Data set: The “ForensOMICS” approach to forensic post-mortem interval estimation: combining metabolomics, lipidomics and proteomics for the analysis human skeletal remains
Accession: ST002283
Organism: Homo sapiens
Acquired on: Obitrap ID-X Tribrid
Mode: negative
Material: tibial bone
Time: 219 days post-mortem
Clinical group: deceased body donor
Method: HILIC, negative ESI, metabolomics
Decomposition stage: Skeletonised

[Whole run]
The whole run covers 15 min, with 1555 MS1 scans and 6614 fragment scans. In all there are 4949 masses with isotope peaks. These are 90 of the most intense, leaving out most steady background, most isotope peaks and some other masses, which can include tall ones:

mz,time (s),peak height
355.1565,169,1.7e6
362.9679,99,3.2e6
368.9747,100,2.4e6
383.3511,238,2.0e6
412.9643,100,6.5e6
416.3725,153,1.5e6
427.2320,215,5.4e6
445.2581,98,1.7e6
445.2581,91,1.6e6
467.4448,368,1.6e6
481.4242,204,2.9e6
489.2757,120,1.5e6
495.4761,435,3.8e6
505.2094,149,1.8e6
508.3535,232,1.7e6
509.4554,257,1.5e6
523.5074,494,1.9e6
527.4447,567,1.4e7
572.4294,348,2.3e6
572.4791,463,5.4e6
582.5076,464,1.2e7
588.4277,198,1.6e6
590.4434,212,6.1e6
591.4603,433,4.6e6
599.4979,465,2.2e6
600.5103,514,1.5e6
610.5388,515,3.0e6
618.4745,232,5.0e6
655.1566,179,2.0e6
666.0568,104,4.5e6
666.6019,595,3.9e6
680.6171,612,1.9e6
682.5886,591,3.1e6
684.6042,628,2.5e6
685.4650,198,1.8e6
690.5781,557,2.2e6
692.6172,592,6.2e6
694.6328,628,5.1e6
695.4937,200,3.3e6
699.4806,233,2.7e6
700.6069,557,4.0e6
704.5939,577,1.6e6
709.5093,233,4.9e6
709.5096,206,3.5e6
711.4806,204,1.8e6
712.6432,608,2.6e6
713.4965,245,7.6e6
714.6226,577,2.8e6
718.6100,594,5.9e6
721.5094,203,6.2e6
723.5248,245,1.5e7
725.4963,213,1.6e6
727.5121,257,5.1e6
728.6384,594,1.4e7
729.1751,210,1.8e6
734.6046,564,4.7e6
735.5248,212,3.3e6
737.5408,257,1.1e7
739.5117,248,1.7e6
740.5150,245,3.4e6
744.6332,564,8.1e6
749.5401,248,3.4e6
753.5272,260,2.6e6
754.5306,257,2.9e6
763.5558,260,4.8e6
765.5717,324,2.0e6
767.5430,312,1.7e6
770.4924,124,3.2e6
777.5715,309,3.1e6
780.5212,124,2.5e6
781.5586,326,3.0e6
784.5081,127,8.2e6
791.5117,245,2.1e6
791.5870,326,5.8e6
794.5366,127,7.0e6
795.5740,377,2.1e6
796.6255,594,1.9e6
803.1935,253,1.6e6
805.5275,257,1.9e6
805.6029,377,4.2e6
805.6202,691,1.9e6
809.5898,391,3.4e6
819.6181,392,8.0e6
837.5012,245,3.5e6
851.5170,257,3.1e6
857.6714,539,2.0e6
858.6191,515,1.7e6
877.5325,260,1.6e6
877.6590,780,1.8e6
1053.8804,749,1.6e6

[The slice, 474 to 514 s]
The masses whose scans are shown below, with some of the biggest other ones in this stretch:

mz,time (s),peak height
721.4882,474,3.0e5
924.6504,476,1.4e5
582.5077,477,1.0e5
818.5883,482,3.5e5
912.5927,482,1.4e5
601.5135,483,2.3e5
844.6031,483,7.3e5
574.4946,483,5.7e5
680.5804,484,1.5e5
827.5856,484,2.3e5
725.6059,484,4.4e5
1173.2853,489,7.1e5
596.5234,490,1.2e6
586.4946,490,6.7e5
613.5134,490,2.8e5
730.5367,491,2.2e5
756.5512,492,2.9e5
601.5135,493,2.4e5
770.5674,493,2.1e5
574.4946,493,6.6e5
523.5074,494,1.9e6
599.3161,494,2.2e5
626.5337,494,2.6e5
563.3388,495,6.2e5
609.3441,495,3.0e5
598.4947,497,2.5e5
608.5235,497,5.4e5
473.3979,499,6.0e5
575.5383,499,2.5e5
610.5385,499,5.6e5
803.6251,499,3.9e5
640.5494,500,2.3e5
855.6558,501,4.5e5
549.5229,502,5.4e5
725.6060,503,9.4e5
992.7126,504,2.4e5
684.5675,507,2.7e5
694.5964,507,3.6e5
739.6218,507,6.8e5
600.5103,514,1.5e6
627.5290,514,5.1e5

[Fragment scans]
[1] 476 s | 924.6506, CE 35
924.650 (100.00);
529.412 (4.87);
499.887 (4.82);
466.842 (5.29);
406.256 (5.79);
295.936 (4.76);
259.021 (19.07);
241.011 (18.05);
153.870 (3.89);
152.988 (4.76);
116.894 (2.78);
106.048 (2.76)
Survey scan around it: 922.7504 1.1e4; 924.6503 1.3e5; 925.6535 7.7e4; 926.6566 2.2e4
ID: Likely the lipid PI-Cer 42:0;O4 (C48H96NO13P, [M-H]-).
Assigned peaks:
- m/z 924.650 precursor
- m/z 529.412 C30H57O7-
- m/z 259.021 C6H12O9P-
- m/z 241.011 C6H10O8P-

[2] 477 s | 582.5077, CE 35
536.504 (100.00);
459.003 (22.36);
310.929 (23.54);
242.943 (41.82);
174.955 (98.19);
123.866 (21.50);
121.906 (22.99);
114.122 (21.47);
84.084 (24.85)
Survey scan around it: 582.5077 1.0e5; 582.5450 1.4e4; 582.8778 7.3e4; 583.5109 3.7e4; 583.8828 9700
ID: Tentative composition C35H68NO5-. Some main peaks are unassigned, so the spectrum may be mixed.

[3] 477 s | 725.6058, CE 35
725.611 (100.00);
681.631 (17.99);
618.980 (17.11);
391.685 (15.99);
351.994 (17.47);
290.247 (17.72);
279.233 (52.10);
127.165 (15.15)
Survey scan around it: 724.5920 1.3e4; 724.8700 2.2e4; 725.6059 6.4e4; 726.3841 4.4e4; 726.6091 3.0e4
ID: Tentative composition C47H81O5-. A better scan would help confirm this.

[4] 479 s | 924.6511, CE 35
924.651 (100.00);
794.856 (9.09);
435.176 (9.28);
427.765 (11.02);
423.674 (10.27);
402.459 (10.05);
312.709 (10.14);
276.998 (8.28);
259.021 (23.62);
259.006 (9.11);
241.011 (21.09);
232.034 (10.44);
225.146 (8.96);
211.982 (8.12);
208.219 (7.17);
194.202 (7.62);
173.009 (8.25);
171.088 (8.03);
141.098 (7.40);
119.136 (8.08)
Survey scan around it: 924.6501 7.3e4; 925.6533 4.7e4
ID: Likely the lipid PI-Cer 42:0;O4 (C48H96NO13P, [M-H]-).
Assigned peaks:
- m/z 924.651 precursor
- m/z 259.021 C6H12O9P-
- m/z 173.009 C6H5O6-

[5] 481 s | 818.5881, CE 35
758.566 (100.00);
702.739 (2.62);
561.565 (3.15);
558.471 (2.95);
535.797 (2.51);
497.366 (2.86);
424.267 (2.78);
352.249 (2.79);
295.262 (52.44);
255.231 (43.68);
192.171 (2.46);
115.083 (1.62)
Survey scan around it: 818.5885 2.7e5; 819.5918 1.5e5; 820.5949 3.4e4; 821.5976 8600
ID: Level 3: PC 16:0_19:1 | C43H84NO8P | [M+HCOO]-. Chain lengths come from the fragments; sn-positions and double-bond positions are open.
Assigned peaks:
- m/z 758.566 C42H81NO8P- loss of C2H4O2
- m/z 295.262 C19H35O2-
- m/z 255.231 C16H31O2-

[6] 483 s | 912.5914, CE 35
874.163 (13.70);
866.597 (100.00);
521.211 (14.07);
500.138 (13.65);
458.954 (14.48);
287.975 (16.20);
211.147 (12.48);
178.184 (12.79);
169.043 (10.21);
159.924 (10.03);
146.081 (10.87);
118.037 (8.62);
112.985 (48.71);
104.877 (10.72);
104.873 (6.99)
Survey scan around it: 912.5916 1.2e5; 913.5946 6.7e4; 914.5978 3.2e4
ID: Tentative composition C47H88NNaO12P-. Another ion of the same compound would help confirm this.

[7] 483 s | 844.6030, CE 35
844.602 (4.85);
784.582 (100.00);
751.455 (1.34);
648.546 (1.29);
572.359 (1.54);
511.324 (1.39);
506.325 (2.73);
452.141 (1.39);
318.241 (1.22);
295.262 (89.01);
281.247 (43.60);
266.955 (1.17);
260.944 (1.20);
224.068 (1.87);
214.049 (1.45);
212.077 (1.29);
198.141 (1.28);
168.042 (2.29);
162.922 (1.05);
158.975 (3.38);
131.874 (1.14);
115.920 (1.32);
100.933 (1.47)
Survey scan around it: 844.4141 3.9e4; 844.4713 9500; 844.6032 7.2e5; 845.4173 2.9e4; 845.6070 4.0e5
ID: Level 3: PC 18:1_19:1 | C45H86NO8P | [M+HCOO]-.
Assigned peaks:
- m/z 844.602 precursor
- m/z 784.582 C44H83NO8P- loss of C2H4O2
- m/z 295.262 C19H35O2-
- m/z 281.247 C18H33O2-

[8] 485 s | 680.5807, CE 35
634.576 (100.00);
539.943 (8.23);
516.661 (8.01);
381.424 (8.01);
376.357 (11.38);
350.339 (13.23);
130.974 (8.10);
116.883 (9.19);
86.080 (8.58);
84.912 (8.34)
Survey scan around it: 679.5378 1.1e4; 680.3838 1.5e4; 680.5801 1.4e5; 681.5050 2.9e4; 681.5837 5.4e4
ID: Tentative composition C41H78NO6-.
Assigned peaks:
- m/z 634.576 C40H76NO4- loss of CH2O2
- m/z 376.357 C25H46NO-
- m/z 350.339 C23H44NO-

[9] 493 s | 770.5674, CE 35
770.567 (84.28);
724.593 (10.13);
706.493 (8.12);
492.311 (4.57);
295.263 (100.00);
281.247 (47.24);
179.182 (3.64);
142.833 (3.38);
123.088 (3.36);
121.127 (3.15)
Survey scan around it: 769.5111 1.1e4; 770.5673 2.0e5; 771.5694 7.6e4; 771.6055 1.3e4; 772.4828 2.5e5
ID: Likely formula C43H82NO8P ([M-H]-, ion C43H81NO8P-). Class: Glycerophospholipids.
Assigned peaks:
- m/z 770.567 precursor
- m/z 492.311 C24H47NO7P-
- m/z 295.263 C19H35O2-
- m/z 281.247 C18H33O2-

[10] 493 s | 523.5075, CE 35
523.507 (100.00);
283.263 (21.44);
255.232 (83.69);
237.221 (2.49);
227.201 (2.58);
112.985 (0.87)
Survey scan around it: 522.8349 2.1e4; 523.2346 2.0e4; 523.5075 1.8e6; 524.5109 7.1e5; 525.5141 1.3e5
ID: Likely formula C34H68O3 ([M-H]-, ion C34H67O3-). Class: Fatty Acyls.
Structure candidates for C34H68O3 [M-H]-, most likely first:
- 12-hydroxyoctadecyl hexadecanoate, CCCCCCCCCCCCCCCC(=O)OCCCCCCCCCCCC(O)CCCCCC: 0.07
- 7-hydroxyoctadecyl hexadecanoate, CCCCCCCCCCCCCCCC(=O)OCCCCCCC(O)CCCCCCCCCCC: 0.06
- none of these: 0.87
Assigned peaks:
- m/z 523.507 precursor
- m/z 283.263 C18H35O2-
- m/z 255.232 C16H31O2-

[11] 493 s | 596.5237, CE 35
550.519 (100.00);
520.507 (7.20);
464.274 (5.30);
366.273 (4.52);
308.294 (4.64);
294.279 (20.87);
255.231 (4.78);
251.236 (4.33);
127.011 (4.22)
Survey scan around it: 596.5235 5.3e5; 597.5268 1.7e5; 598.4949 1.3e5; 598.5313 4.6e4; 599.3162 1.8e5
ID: The ion is C36H70NO5-. Class: Sphingolipids.
Assigned peaks:
- m/z 550.519 C35H68NO3- loss of CH2O2
- m/z 520.507 C34H66NO2- loss of C2H4O3
- m/z 308.294 C20H38NO-
- m/z 294.279 C19H36NO-
- m/z 255.231 C16H31O2-
- m/z 251.236 C17H31O-

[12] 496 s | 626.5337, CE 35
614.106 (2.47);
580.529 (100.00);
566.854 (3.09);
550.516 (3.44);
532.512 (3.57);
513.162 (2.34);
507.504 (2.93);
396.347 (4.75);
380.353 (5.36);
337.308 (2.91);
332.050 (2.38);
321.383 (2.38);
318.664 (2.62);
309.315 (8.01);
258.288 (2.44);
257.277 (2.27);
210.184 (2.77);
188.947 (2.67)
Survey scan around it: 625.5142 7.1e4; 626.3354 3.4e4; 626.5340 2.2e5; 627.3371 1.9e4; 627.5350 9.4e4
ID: The ion is C37H72NO6-.
Assigned peaks:
- m/z 580.529 C36H70NO4- loss of CH2O2
- m/z 396.347 C24H46NO3-
- m/z 380.353 C24H46NO2-
- m/z 309.315 C21H41O-

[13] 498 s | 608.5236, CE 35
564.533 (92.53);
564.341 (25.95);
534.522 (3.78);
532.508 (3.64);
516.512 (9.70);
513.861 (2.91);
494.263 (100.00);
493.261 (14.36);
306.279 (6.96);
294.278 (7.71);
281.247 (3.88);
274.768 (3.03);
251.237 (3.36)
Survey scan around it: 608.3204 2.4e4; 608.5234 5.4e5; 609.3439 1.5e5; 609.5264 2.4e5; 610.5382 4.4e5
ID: The ion is C37H70NO5-. A better scan would help confirm this. Some main peaks are unassigned, so the spectrum may be mixed.

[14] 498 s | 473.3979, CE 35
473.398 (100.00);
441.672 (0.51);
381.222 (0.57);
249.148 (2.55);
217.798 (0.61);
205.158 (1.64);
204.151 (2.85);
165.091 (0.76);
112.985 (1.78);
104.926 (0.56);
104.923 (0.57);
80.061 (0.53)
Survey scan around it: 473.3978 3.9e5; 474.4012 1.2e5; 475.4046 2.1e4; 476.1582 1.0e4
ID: Likely formula C31H54O3 ([M-H]-, ion C31H53O3-). Class: Benzene and substituted derivatives.
Structure candidates for C31H54O3 [M-H]-, most likely first:
- hexadecyl 3,5-ditert-butyl-4-hydroxybenzoate, CCCCCCCCCCCCCCCCOC(=O)c1cc(C(C)(C)C)c(O)c(C(C)(C)C)c1: 0.46
- hexadecyl 3,5-dibutyl-4-hydroxybenzoate, CCCCCCCCCCCCCCCCOC(=O)c1cc(CCCC)c(O)c(CCCC)c1: 0.12
- hexadecyl 4-hydroxy-3,5-bis(2-methylpropyl)benzoate, CCCCCCCCCCCCCCCCOC(=O)c1cc(CC(C)C)c(O)c(CC(C)C)c1: 0.04
- none of these: 0.38
Assigned peaks:
- m/z 473.398 precursor
- m/z 249.148 C15H21O3-
- m/z 205.158 C14H21O-
- m/z 165.091 C10H13O2-

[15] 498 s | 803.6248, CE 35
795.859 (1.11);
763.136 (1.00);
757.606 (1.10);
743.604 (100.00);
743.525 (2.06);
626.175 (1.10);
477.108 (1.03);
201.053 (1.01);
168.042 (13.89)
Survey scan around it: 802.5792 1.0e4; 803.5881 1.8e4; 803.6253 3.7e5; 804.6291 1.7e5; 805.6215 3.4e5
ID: [M+HCOO]- of SM 38:1;O2, C43H87N2O6P (rule-based lipid annotation). Sum composition; the individual chains are not resolved.
Assigned peaks:
- m/z 743.604 C42H84N2O6P- loss of C2H4O2
- m/z 168.042 C4H11NO4P-

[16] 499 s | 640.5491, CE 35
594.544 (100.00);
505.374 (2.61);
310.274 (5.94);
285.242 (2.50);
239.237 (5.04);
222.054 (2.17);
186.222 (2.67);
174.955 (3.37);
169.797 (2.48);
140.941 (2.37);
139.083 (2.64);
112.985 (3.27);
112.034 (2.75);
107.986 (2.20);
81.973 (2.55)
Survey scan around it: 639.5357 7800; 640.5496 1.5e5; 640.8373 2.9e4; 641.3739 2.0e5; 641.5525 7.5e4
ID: The ion is C38H74NO6-.
Assigned peaks:
- m/z 594.544 C37H72NO4- loss of CH2O2
- m/z 310.274 C19H36NO2-
- m/z 239.237 C16H31O-

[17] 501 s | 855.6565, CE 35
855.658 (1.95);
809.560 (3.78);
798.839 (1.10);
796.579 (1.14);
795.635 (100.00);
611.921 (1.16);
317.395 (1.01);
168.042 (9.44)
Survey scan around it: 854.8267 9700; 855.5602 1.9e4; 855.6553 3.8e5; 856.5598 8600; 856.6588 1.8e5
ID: Level 3: SM 42:3;O2 | C47H91N2O6P | [M+HCOO]-.
Assigned peaks:
- m/z 855.658 precursor
- m/z 795.635 C46H88N2O6P- loss of C2H4O2
- m/z 168.042 C4H11NO4P-

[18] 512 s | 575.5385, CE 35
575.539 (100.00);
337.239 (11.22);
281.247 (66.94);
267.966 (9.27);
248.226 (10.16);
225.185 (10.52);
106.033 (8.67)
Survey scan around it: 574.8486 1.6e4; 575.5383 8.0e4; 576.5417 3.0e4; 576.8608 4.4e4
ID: Tentative composition C38H71O3-. A better scan would help confirm this.
Structure candidates for C38H72O3 [M-H]-, most likely first:
- [(E)-20-hydroxyicos-8-enyl] (E)-octadec-9-enoate, CCCCCCCCC=CCCCCCCCC(=O)OCCCCCCCC=CCCCCCCCCCCCO: 0.11
- 2-[(Z)-octadec-9-enoxy]ethyl (Z)-octadec-9-enoate, CCCCCCCCC=CCCCCCCCCOCCOC(=O)CCCCCCCC=CCCCCCCCC: 0.07
- CCCCCCC(O)CC=CCCCCCCCC(=O)OCC=C(C)CCCC(C)CCCC(C)CCCC(C)C: 0.04
- [(Z)-octadec-9-enoyl] icosanoate, CCCCCCCCC=CCCCCCCCC(=O)OC(=O)CCCCCCCCCCCCCCCCCCC: 0.04
- none of these: 0.74
Assigned peaks:
- m/z 575.539 precursor
- m/z 281.247 C18H33O2-
- m/z 225.185 C14H25O2-

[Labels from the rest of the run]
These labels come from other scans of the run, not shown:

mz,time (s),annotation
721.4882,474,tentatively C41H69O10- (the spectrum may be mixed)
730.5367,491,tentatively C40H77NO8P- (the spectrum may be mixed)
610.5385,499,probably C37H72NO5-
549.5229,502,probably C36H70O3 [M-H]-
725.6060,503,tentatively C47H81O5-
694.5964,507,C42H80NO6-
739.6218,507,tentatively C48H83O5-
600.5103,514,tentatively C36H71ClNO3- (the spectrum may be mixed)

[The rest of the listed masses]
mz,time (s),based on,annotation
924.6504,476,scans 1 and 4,"likely PI-Cer 42:0;O4, C48H96NO13P [M-H]-"
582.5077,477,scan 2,tentatively C35H68NO5- (the spectrum may be mixed)
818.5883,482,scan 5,"PC 16:0_19:1, C43H84NO8P [M+HCOO]-"
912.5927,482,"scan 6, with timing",probably [M+HCOO+HCOONa]- of the molecule that gives 844.6031 (PC 18:1_19:1)
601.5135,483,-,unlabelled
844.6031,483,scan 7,"PC 18:1_19:1, C45H86NO8P [M+HCOO]-"
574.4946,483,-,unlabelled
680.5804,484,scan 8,tentatively C41H78NO6-
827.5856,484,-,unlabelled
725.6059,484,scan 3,tentatively C47H81O5-
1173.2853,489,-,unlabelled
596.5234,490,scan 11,"C36H70NO5-, which with 586.4946 and 613.5134 fits [M+HCOO]- of C35H69NO3"
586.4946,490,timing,probably [M+Cl]- of the molecule that gives 596.5234 (C35H69NO3)
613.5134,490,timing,probably [M+NO3]- of the molecule that gives 596.5234 (C35H69NO3)
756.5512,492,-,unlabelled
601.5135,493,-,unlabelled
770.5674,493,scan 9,probably C43H82NO8P [M-H]-
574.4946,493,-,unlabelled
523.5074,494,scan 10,probably C34H68O3 [M-H]-
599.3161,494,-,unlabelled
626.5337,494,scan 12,C37H72NO6-
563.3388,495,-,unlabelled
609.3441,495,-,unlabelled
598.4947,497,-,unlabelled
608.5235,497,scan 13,probably C37H70NO5- (the spectrum may be mixed)
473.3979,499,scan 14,probably C31H54O3 [M-H]-
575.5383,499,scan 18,tentatively C38H71O3-
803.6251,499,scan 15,"SM 38:1;O2, C43H87N2O6P [M+HCOO]-"
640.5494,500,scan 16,C38H74NO6-
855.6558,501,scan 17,"SM 42:3;O2, C47H91N2O6P [M+HCOO]-"
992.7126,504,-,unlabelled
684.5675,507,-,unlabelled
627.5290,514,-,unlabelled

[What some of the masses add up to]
- At 483 s, 2 masses probably come from one molecule, PC 18:1_19:1 (C45H86NO8P): 844.6031 [M+HCOO]- and 912.5927 [M+HCOO+HCOONa]-.
- At 490 s, 3 masses probably come from one molecule, C35H69NO3: 596.5234 [M+HCOO]-, 586.4946 [M+Cl]- and 613.5134 [M+NO3]-.